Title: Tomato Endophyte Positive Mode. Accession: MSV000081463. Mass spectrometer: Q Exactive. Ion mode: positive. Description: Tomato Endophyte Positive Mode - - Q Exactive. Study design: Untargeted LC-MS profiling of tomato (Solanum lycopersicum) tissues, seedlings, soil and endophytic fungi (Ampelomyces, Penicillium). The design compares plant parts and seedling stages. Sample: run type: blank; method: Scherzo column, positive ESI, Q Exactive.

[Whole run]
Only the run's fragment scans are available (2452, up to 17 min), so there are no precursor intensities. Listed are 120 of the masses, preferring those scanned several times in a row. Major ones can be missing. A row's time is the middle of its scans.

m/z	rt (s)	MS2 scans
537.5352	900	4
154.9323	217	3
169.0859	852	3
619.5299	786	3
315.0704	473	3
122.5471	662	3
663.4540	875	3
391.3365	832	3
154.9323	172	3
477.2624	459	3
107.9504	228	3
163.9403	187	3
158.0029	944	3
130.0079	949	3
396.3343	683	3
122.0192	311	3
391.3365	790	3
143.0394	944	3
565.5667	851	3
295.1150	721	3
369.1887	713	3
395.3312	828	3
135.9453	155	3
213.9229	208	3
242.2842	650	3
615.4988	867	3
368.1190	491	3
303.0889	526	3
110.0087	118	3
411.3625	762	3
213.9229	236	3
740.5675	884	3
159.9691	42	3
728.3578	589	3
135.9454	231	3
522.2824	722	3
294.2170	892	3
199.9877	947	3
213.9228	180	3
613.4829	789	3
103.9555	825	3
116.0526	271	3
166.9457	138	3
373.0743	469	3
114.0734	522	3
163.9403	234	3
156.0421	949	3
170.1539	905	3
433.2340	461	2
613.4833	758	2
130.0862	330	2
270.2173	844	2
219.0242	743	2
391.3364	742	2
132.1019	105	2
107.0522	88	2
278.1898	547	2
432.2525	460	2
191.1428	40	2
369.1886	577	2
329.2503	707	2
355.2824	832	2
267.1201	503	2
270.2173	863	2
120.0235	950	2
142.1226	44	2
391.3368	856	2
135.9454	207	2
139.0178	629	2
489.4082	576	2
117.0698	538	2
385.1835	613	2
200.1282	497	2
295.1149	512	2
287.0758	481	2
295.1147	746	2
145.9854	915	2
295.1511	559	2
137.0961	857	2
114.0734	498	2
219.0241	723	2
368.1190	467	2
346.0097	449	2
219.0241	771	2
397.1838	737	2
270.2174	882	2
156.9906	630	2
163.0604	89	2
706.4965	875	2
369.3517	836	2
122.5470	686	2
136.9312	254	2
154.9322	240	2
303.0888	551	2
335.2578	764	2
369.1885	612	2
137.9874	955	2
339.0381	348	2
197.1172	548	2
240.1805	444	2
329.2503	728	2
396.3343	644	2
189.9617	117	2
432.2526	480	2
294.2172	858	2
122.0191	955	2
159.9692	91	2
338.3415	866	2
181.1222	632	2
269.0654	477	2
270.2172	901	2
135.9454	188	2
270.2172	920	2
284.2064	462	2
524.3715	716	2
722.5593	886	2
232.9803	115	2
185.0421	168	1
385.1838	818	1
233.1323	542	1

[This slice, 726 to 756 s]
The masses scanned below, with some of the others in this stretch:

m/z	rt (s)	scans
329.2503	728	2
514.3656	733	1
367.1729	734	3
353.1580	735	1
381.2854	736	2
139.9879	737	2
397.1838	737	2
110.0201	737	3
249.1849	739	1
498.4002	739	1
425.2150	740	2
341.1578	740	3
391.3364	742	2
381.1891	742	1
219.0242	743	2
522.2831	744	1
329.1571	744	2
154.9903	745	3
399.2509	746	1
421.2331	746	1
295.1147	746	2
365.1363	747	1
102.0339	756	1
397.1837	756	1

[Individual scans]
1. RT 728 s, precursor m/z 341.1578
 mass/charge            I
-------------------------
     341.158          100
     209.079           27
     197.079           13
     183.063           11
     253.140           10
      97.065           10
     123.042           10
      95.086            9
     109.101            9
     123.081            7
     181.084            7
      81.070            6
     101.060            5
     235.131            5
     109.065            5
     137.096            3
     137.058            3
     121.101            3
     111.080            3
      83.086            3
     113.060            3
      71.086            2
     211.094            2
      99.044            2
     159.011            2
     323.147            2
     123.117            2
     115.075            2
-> Best ion formula, uncertain: C15H26NaO7+. (p = 0.60).
Annotated peaks:
- m/z 341.158 precursor
- m/z 323.147 C15H24NaO6+ (H2O lost)
- m/z 253.140 C12H22NaO4+ (C3H4O3 lost)
- m/z 235.131 C12H20NaO3+ (C3H6O4 lost)
- m/z 211.094 C9H16NaO4+ (C6H10O3 lost)
- m/z 209.079 C9H14NaO4+ (C6H12O3 lost)
- m/z 197.079 C8H14NaO4+ (C7H12O3 lost)
- m/z 183.063 C7H12NaO4+ (C8H14O3 lost)
- m/z 181.084 C8H14NaO3+ (C7H12O4 lost)
- m/z 137.096 C9H13O+
- m/z 137.058 C6H10NaO2+
- m/z 123.117 C9H15+
- m/z 123.081 C8H11O+
- m/z 123.042 C5H8NaO2+
- m/z 121.101 C9H13+
- m/z 115.075 C6H11O2+
- m/z 113.060 C6H9O2+
- m/z 111.080 C7H11O+
- m/z 109.101 C8H13+
- m/z 109.065 C7H9O+
- m/z 101.060 C5H9O2+
- m/z 99.044 C5H7O2+
- m/z 97.065 C6H9O+
- m/z 95.086 C7H11+
- m/z 83.086 C6H11+
- m/z 81.070 C6H9+
- m/z 71.086 C5H11+

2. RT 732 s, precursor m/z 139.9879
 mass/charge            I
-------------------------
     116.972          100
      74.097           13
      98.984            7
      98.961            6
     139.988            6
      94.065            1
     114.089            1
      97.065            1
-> Likely inorganic or metal-containing ion. (p = 0.80)

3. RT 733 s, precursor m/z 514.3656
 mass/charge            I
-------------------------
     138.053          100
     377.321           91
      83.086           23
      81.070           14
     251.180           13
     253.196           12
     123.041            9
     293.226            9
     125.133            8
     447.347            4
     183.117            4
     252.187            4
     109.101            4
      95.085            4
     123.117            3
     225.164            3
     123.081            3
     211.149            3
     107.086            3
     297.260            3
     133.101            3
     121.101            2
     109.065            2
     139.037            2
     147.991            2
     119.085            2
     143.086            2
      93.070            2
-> Small ions: 125.133 C9H17+, 83.086 C6H11+, 81.070 C6H9+. Formula candidates: C28H53NO5P+, score 0.26. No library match.

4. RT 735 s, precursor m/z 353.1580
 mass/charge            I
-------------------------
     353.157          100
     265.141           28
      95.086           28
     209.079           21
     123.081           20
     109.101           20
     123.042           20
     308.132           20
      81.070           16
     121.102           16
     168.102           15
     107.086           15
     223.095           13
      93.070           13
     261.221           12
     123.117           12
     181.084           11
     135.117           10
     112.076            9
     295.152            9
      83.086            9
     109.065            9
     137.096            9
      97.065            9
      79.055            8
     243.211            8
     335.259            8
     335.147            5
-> Losses from the precursor: H2O to 335.147. Small ions: 168.102 C9H14NO2+, 137.096 C9H13O+, 135.117 C10H15+, 123.117 C9H15+, 123.081 C8H11O+, 121.102 C9H13+, 112.076 C6H10NO+, 109.101 C8H13+, 109.065 C7H9O+, 107.086 C8H11+, 97.065 C6H9O+, 95.086 C7H11+, 93.070 C7H9+, 83.086 C6H11+, 81.070 C6H9+, 79.055 C6H7+. No confident formula. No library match.

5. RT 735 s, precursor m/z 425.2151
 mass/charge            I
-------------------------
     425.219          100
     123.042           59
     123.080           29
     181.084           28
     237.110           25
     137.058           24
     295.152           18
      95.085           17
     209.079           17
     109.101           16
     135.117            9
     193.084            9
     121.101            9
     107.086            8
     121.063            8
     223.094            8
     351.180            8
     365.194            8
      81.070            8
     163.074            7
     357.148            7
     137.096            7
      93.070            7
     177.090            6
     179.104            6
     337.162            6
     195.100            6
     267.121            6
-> Losses from the precursor: C2H4O2 to 365.194. Small ions: 137.096 C9H13O+, 135.117 C10H15+, 123.080 C8H11O+, 121.101 C9H13+, 109.101 C8H13+, 107.086 C8H11+, 95.085 C7H11+, 93.070 C7H9+, 81.070 C6H9+. Formula candidates: C20H34NaO8+, score 0.20. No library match.

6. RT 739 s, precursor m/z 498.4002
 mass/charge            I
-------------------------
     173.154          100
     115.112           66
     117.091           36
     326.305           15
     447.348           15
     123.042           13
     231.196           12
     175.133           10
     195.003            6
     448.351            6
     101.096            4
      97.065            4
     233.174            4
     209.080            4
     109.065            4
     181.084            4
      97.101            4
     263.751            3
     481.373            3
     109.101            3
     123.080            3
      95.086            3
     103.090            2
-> Ion C25H56NO8+, likely [M+NH4]+ of C25H52O8; structure open. (p = 0.96). Likely class: Organooxygen compounds.
Annotated peaks:
- m/z 233.174 C12H25O4+
- m/z 231.196 C13H27O3+
- m/z 175.133 C9H19O3+
- m/z 173.154 C10H21O2+
- m/z 117.091 C6H13O2+
- m/z 115.112 C7H15O+
- m/z 101.096 C6H13O+
- m/z 97.065 C6H9O+

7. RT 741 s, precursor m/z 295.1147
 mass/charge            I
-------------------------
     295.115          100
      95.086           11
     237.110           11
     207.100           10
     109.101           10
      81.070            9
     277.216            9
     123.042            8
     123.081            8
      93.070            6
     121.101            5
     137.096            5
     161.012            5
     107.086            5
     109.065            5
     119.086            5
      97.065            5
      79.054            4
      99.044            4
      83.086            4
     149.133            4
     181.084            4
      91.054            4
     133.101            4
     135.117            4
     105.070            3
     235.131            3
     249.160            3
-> Small ions: 137.096 C9H13O+, 135.117 C10H15+, 133.101 C10H13+, 123.081 C8H11O+, 121.101 C9H13+, 109.101 C8H13+, 109.065 C7H9O+, 107.086 C8H11+, 105.070 C8H9+, 99.044 C5H7O2+, 97.065 C6H9O+, 95.086 C7H11+, 93.070 C7H9+, 91.054 C7H7+, 83.086 C6H11+, 81.070 C6H9+, 79.054 C6H7+. Often a marker: 91.054 (benzyl or tropylium); isomers are possible. No confident formula. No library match.

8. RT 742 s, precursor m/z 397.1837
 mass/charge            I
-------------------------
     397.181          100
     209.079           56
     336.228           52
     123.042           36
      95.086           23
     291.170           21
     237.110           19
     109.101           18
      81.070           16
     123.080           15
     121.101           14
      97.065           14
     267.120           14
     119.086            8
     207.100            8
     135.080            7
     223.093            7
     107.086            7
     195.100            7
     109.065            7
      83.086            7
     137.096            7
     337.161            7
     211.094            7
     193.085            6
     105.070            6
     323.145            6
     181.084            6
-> Small ions: 137.096 C9H13O+, 123.080 C8H11O+, 121.101 C9H13+, 119.086 C9H11+, 109.101 C8H13+, 109.065 C7H9O+, 107.086 C8H11+, 105.070 C8H9+, 97.065 C6H9O+, 95.086 C7H11+, 83.086 C6H11+, 81.070 C6H9+. No confident formula. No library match.

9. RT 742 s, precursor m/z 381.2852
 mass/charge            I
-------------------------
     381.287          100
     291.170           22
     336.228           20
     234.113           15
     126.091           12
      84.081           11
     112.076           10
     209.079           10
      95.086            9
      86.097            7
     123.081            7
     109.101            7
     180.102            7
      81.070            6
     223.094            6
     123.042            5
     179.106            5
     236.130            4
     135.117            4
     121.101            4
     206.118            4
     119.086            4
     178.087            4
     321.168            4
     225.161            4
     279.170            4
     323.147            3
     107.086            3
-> Losses from the precursor: C2H7N to 336.228. Small ions: 135.117 C10H15+, 126.091 C7H12NO+, 123.081 C8H11O+, 121.101 C9H13+, 119.086 C9H11+, 112.076 C6H10NO+, 109.101 C8H13+, 107.086 C8H11+, 95.086 C7H11+, 86.097 C5H12N+, 84.081 C5H10N+, 81.070 C6H9+. Often a marker: 86.097 (leucine or isoleucine immonium), 84.081 (lysine or pipecolate immonium); isomers are possible. No confident formula. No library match.

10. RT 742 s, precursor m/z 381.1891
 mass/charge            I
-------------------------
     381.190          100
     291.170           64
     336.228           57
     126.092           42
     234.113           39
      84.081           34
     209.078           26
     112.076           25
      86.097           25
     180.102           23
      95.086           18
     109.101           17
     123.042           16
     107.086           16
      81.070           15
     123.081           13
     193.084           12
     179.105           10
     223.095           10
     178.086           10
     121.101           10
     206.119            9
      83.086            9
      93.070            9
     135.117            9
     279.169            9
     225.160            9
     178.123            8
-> Small ions: 135.117 C10H15+, 126.092 C7H12NO+, 123.081 C8H11O+, 121.101 C9H13+, 112.076 C6H10NO+, 109.101 C8H13+, 107.086 C8H11+, 95.086 C7H11+, 93.070 C7H9+, 86.097 C5H12N+, 84.081 C5H10N+, 83.086 C6H11+, 81.070 C6H9+. Often a marker: 86.097 (leucine or isoleucine immonium), 84.081 (lysine or pipecolate immonium); isomers are possible. No confident formula. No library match.

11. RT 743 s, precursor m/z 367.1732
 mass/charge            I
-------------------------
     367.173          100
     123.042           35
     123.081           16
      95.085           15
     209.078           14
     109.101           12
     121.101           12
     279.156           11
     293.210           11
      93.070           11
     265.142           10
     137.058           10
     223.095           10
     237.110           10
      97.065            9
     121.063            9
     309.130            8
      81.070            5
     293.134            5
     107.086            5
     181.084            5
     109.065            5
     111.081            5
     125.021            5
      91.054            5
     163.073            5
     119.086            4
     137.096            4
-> Ion C17H28NaO7+, likely [M+Na]+ of C17H28O7; structure open. (p = 0.75).
Annotated peaks:
- m/z 367.173 precursor
- m/z 279.156 C14H24NaO4+ (C3H4O3 lost)
- m/z 265.142 C13H22NaO4+ (C4H6O3 lost)
- m/z 237.110 C11H18NaO4+ (C6H10O3 lost)
- m/z 223.095 C10H16NaO4+ (C7H12O3 lost)
- m/z 209.078 C9H14NaO4+ (C8H14O3 lost)
- m/z 181.084 C8H14NaO3+ (C9H14O4 lost)
- m/z 163.073 C8H12NaO2+
- m/z 137.096 C9H13O+
- m/z 137.058 C6H10NaO2+
- m/z 125.021 C4H6NaO3+
- m/z 123.081 C8H11O+
- m/z 123.042 C5H8NaO2+
- m/z 121.101 C9H13+
- m/z 121.063 C6H10NaO+
- m/z 119.086 C9H11+
- m/z 111.081 C7H11O+
- m/z 109.101 C8H13+
- m/z 109.065 C7H9O+
- m/z 107.086 C8H11+
- m/z 97.065 C6H9O+
- m/z 95.085 C7H11+
- m/z 93.070 C7H9+
- m/z 91.054 C7H7+
- m/z 81.070 C6H9+

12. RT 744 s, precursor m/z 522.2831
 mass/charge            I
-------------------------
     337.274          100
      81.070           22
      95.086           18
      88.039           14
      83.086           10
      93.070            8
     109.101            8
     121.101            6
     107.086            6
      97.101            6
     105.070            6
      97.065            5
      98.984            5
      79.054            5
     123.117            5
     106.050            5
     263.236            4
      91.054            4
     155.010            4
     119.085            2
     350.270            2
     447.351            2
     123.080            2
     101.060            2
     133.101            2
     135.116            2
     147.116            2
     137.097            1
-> Tentatively the lipid LPS 18:2 (C24H44NO9P, [M+H]+). (p = 0.66).
Annotated peaks:
- m/z 337.274 C21H37O3+ (C3H8NO6P lost)
- m/z 263.236 C18H31O+
- m/z 123.117 C9H15+
- m/z 121.101 C9H13+
- m/z 109.101 C8H13+
- m/z 107.086 C8H11+
- m/z 106.050 C3H8NO3+
- m/z 105.070 C8H9+
- m/z 98.984 H4O4P+
- m/z 97.101 C7H13+
- m/z 97.065 C6H9O+
- m/z 95.086 C7H11+
- m/z 93.070 C7H9+
- m/z 88.039 C3H6NO2+
- m/z 83.086 C6H11+
- m/z 81.070 C6H9+
- m/z 79.054 C6H7+

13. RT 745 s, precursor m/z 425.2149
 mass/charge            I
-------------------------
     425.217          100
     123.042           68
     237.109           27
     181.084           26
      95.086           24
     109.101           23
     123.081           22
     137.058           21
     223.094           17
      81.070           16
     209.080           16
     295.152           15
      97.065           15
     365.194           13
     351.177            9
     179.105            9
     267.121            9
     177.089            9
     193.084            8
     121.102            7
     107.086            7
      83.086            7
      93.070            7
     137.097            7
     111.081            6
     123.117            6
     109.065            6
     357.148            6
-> Ion C20H34NaO8+, likely [M+Na]+ of C20H34O8; structure open. (p = 0.86).
Annotated peaks:
- m/z 425.217 precursor
- m/z 365.194 C18H30NaO6+ (C2H4O2 lost)
- m/z 351.177 C17H28NaO6+ (C3H6O2 lost)
- m/z 295.152 C14H24NaO5+ (C6H10O3 lost)
- m/z 267.121 C12H20NaO5+ (C8H14O3 lost)
- m/z 223.094 C10H16NaO4+
- m/z 193.084 C9H14NaO3+
- m/z 181.084 C8H14NaO3+
- m/z 179.105 C9H16NaO2+
- m/z 177.089 C9H14NaO2+
- m/z 137.097 C9H13O+
- m/z 137.058 C6H10NaO2+
- m/z 123.117 C9H15+
- m/z 123.081 C8H11O+
- m/z 123.042 C5H8NaO2+
- m/z 121.102 C9H13+
- m/z 111.081 C7H11O+
- m/z 109.101 C8H13+
- m/z 109.065 C7H9O+
- m/z 107.086 C8H11+
- m/z 97.065 C6H9O+
- m/z 95.086 C7H11+
- m/z 93.070 C7H9+
- m/z 83.086 C6H11+
- m/z 81.070 C6H9+

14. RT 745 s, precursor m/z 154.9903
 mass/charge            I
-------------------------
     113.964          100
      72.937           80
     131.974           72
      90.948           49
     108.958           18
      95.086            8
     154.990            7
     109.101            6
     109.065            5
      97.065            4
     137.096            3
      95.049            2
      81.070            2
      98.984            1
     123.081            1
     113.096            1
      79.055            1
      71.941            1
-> Likely inorganic or metal-containing ion. (p = 0.80)

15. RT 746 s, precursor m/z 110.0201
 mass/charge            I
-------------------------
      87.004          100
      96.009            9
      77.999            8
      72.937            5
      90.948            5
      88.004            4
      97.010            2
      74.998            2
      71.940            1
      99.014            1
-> Likely inorganic or metal-containing ion. (p = 0.92)

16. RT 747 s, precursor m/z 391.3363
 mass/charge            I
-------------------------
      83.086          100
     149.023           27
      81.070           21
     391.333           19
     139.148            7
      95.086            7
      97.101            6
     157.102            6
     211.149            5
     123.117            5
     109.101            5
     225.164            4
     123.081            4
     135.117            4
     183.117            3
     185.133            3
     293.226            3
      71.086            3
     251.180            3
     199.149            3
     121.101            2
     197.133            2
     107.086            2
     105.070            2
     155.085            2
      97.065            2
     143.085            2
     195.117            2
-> Best ion formula, uncertain: C29H43+. (p = 0.78).
Annotated peaks:
- m/z 391.333 precursor
- m/z 211.149 C16H19+ (C13H24 lost)
- m/z 157.102 C12H13+
- m/z 139.148 C10H19+
- m/z 123.117 C9H15+
- m/z 109.101 C8H13+
- m/z 97.101 C7H13+
- m/z 95.086 C7H11+
- m/z 83.086 C6H11+
- m/z 81.070 C6H9+

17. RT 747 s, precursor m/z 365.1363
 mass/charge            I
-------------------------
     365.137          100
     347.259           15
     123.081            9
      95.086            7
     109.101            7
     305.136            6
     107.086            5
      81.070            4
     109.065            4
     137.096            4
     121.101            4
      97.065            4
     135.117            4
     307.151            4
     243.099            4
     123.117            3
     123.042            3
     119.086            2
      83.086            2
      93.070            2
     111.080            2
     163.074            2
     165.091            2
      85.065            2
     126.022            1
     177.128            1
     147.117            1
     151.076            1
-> Best ion formula, uncertain: C20H22NaO5+. This scan alone may not settle the call. (p = 0.79).
Annotated peaks:
- m/z 365.137 precursor
- m/z 243.099 C13H16NaO3+ (C7H6O2 lost)
- m/z 177.128 C12H17O+ (C8H5NaO4 lost)
- m/z 165.091 C10H13O2+
- m/z 151.076 C9H11O2+
- m/z 147.117 C11H15+
- m/z 137.096 C9H13O+
- m/z 135.117 C10H15+
- m/z 123.117 C9H15+
- m/z 123.081 C8H11O+
- m/z 123.042 C5H8NaO2+
- m/z 121.101 C9H13+
- m/z 119.086 C9H11+
- m/z 111.080 C7H11O+
- m/z 109.101 C8H13+
- m/z 109.065 C7H9O+
- m/z 107.086 C8H11+
- m/z 97.065 C6H9O+
- m/z 95.086 C7H11+
- m/z 93.070 C7H9+
- m/z 85.065 C5H9O+
- m/z 83.086 C6H11+
- m/z 81.070 C6H9+

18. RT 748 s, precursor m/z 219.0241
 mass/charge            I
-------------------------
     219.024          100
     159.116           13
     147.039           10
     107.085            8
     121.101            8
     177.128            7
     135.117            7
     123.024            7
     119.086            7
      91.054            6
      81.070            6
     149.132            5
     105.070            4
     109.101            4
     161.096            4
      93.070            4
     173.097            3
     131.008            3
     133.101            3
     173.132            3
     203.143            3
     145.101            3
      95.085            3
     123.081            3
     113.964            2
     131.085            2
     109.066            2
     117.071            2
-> No confident formula. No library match.

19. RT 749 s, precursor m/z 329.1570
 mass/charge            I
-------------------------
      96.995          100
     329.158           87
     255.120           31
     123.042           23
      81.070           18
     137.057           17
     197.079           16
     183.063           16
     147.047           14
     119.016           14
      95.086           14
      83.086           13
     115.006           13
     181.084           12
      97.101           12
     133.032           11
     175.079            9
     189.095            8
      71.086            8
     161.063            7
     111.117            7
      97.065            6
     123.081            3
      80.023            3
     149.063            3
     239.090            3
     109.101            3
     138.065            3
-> Best ion formula, uncertain: C14H26NaO7+. Another ion of the same compound would help confirm this. (p = 0.66).
Annotated peaks:
- m/z 329.158 precursor
- m/z 255.120 C11H20NaO5+ (C3H6O2 lost)
- m/z 197.079 C8H14NaO4+ (C6H12O3 lost)
- m/z 183.063 C7H12NaO4+ (C7H14O3 lost)
- m/z 181.084 C8H14NaO3+ (C6H12O4 lost)
- m/z 137.057 C6H10NaO2+ (C8H16O5 lost)
- m/z 123.042 C5H8NaO2+
- m/z 111.117 C8H15+
- m/z 97.101 C7H13+
- m/z 97.065 C6H9O+
- m/z 95.086 C7H11+
- m/z 83.086 C6H11+
- m/z 81.070 C6H9+
- m/z 71.086 C5H11+

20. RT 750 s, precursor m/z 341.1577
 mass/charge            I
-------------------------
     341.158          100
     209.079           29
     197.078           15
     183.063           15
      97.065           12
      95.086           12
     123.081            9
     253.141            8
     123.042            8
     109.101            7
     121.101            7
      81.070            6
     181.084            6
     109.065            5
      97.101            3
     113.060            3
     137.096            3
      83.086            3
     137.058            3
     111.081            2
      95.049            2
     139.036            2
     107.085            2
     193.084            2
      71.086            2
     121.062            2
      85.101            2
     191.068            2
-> Best ion formula, uncertain: C15H26NaO7+. (p = 0.60).
Annotated peaks:
- m/z 341.158 precursor
- m/z 253.141 C12H22NaO4+ (C3H4O3 lost)
- m/z 209.079 C9H14NaO4+ (C6H12O3 lost)
- m/z 197.078 C8H14NaO4+ (C7H12O3 lost)
- m/z 193.084 C9H14NaO3+ (C6H12O4 lost)
- m/z 191.068 C9H12NaO3+ (C6H14O4 lost)
- m/z 183.063 C7H12NaO4+ (C8H14O3 lost)
- m/z 181.084 C8H14NaO3+ (C7H12O4 lost)
- m/z 139.036 C5H8NaO3+
- m/z 137.096 C9H13O+
- m/z 137.058 C6H10NaO2+
- m/z 123.081 C8H11O+
- m/z 123.042 C5H8NaO2+
- m/z 121.101 C9H13+
- m/z 121.062 C6H10NaO+
- m/z 113.060 C6H9O2+
- m/z 111.081 C7H11O+
- m/z 109.101 C8H13+
- m/z 109.065 C7H9O+
- m/z 107.085 C8H11+
- m/z 97.101 C7H13+
- m/z 97.065 C6H9O+
- m/z 95.086 C7H11+
- m/z 95.049 C6H7O+
- m/z 85.101 C6H13+
- m/z 83.086 C6H11+
- m/z 81.070 C6H9+
- m/z 71.086 C5H11+

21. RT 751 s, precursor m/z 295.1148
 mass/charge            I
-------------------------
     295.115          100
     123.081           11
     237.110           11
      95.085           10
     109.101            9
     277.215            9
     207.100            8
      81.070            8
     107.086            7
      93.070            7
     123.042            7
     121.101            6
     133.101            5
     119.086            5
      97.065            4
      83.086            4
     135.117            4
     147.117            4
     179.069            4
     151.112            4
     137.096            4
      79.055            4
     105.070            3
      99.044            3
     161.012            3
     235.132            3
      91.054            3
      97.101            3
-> Best ion formula, uncertain: C13H20NaO6+. This scan alone may not settle the call. (p = 0.68).
Annotated peaks:
- m/z 295.115 precursor
- m/z 237.110 C11H18NaO4+ (C2H2O2 lost)
- m/z 207.100 C10H16NaO3+ (C3H4O3 lost)
- m/z 179.069 C8H12NaO3+ (C5H8O3 lost)
- m/z 151.112 C10H15O+ (C3H5NaO5 lost)
- m/z 147.117 C11H15+ (C2H5NaO6 lost)
- m/z 137.096 C9H13O+ (C4H7NaO5 lost)
- m/z 135.117 C10H15+ (C3H5NaO6 lost)
- m/z 133.101 C10H13+ (C3H7NaO6 lost)
- m/z 123.081 C8H11O+ (C5H9NaO5 lost)
- m/z 123.042 C5H8NaO2+ (C8H12O4 lost)
- m/z 121.101 C9H13+ (C4H7NaO6 lost)
- m/z 119.086 C9H11+ (C4H9NaO6 lost)
- m/z 109.101 C8H13+ (C5H7NaO6 lost)
- m/z 107.086 C8H11+ (C5H9NaO6 lost)
- m/z 105.070 C8H9+ (C5H11NaO6 lost)
- m/z 99.044 C5H7O2+ (C8H13NaO4 lost)
- m/z 97.101 C7H13+ (C6H7NaO6 lost)
- m/z 97.065 C6H9O+ (C7H11NaO5 lost)
- m/z 95.085 C7H11+
- m/z 93.070 C7H9+
- m/z 91.054 C7H7+
- m/z 83.086 C6H11+
- m/z 81.070 C6H9+
- m/z 79.055 C6H7+

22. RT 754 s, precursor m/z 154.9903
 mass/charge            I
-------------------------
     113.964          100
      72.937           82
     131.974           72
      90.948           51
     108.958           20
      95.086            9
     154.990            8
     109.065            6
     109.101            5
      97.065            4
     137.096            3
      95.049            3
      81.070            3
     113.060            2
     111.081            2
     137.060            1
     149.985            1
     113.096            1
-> Likely inorganic or metal-containing ion. (p = 0.80)

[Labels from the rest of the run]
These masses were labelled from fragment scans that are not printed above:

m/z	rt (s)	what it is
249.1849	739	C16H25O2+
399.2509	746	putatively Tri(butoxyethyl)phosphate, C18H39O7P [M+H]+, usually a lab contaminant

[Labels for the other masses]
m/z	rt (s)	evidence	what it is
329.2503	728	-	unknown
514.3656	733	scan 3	unknown
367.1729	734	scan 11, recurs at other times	probably C17H28O7 [M+Na]+ (perhaps background, or a peak's tail)
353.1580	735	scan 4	unknown
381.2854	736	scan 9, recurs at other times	unknown (perhaps background, or a peak's tail)
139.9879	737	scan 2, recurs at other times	probably an inorganic or metal-containing ion (perhaps background, or a peak's tail)
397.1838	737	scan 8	unknown
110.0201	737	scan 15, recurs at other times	probably an inorganic or metal-containing ion (perhaps background, or a peak's tail)
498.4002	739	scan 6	probably C25H52O8 [M+NH4]+
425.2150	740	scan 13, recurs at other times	probably C20H34O8 [M+Na]+ (perhaps background, or a peak's tail)
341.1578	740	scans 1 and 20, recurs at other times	tentatively C15H26NaO7+ (perhaps background, or a peak's tail)
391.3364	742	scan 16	tentatively C29H43+
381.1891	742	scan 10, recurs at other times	unknown (perhaps background, or a peak's tail)
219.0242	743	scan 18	unknown
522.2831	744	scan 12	tentatively LPS 18:2, C24H44NO9P [M+H]+
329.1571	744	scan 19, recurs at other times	tentatively C14H26NaO7+ (perhaps background, or a peak's tail)
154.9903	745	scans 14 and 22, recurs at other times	probably an inorganic or metal-containing ion (perhaps background, or a peak's tail)
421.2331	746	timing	probably [M+Na]+ of the molecule that gives 399.2509 (putatively Tri(butoxyethyl)phosphate), usually a lab contaminant
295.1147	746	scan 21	tentatively C13H20NaO6+
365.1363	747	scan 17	tentatively C20H22NaO5+
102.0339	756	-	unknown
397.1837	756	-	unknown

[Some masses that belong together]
- At 746 s, 2 masses probably come from one molecule, putatively Tri(butoxyethyl)phosphate (C18H39O7P), usually a lab contaminant: 399.2509 [M+H]+ and 421.2331 [M+Na]+.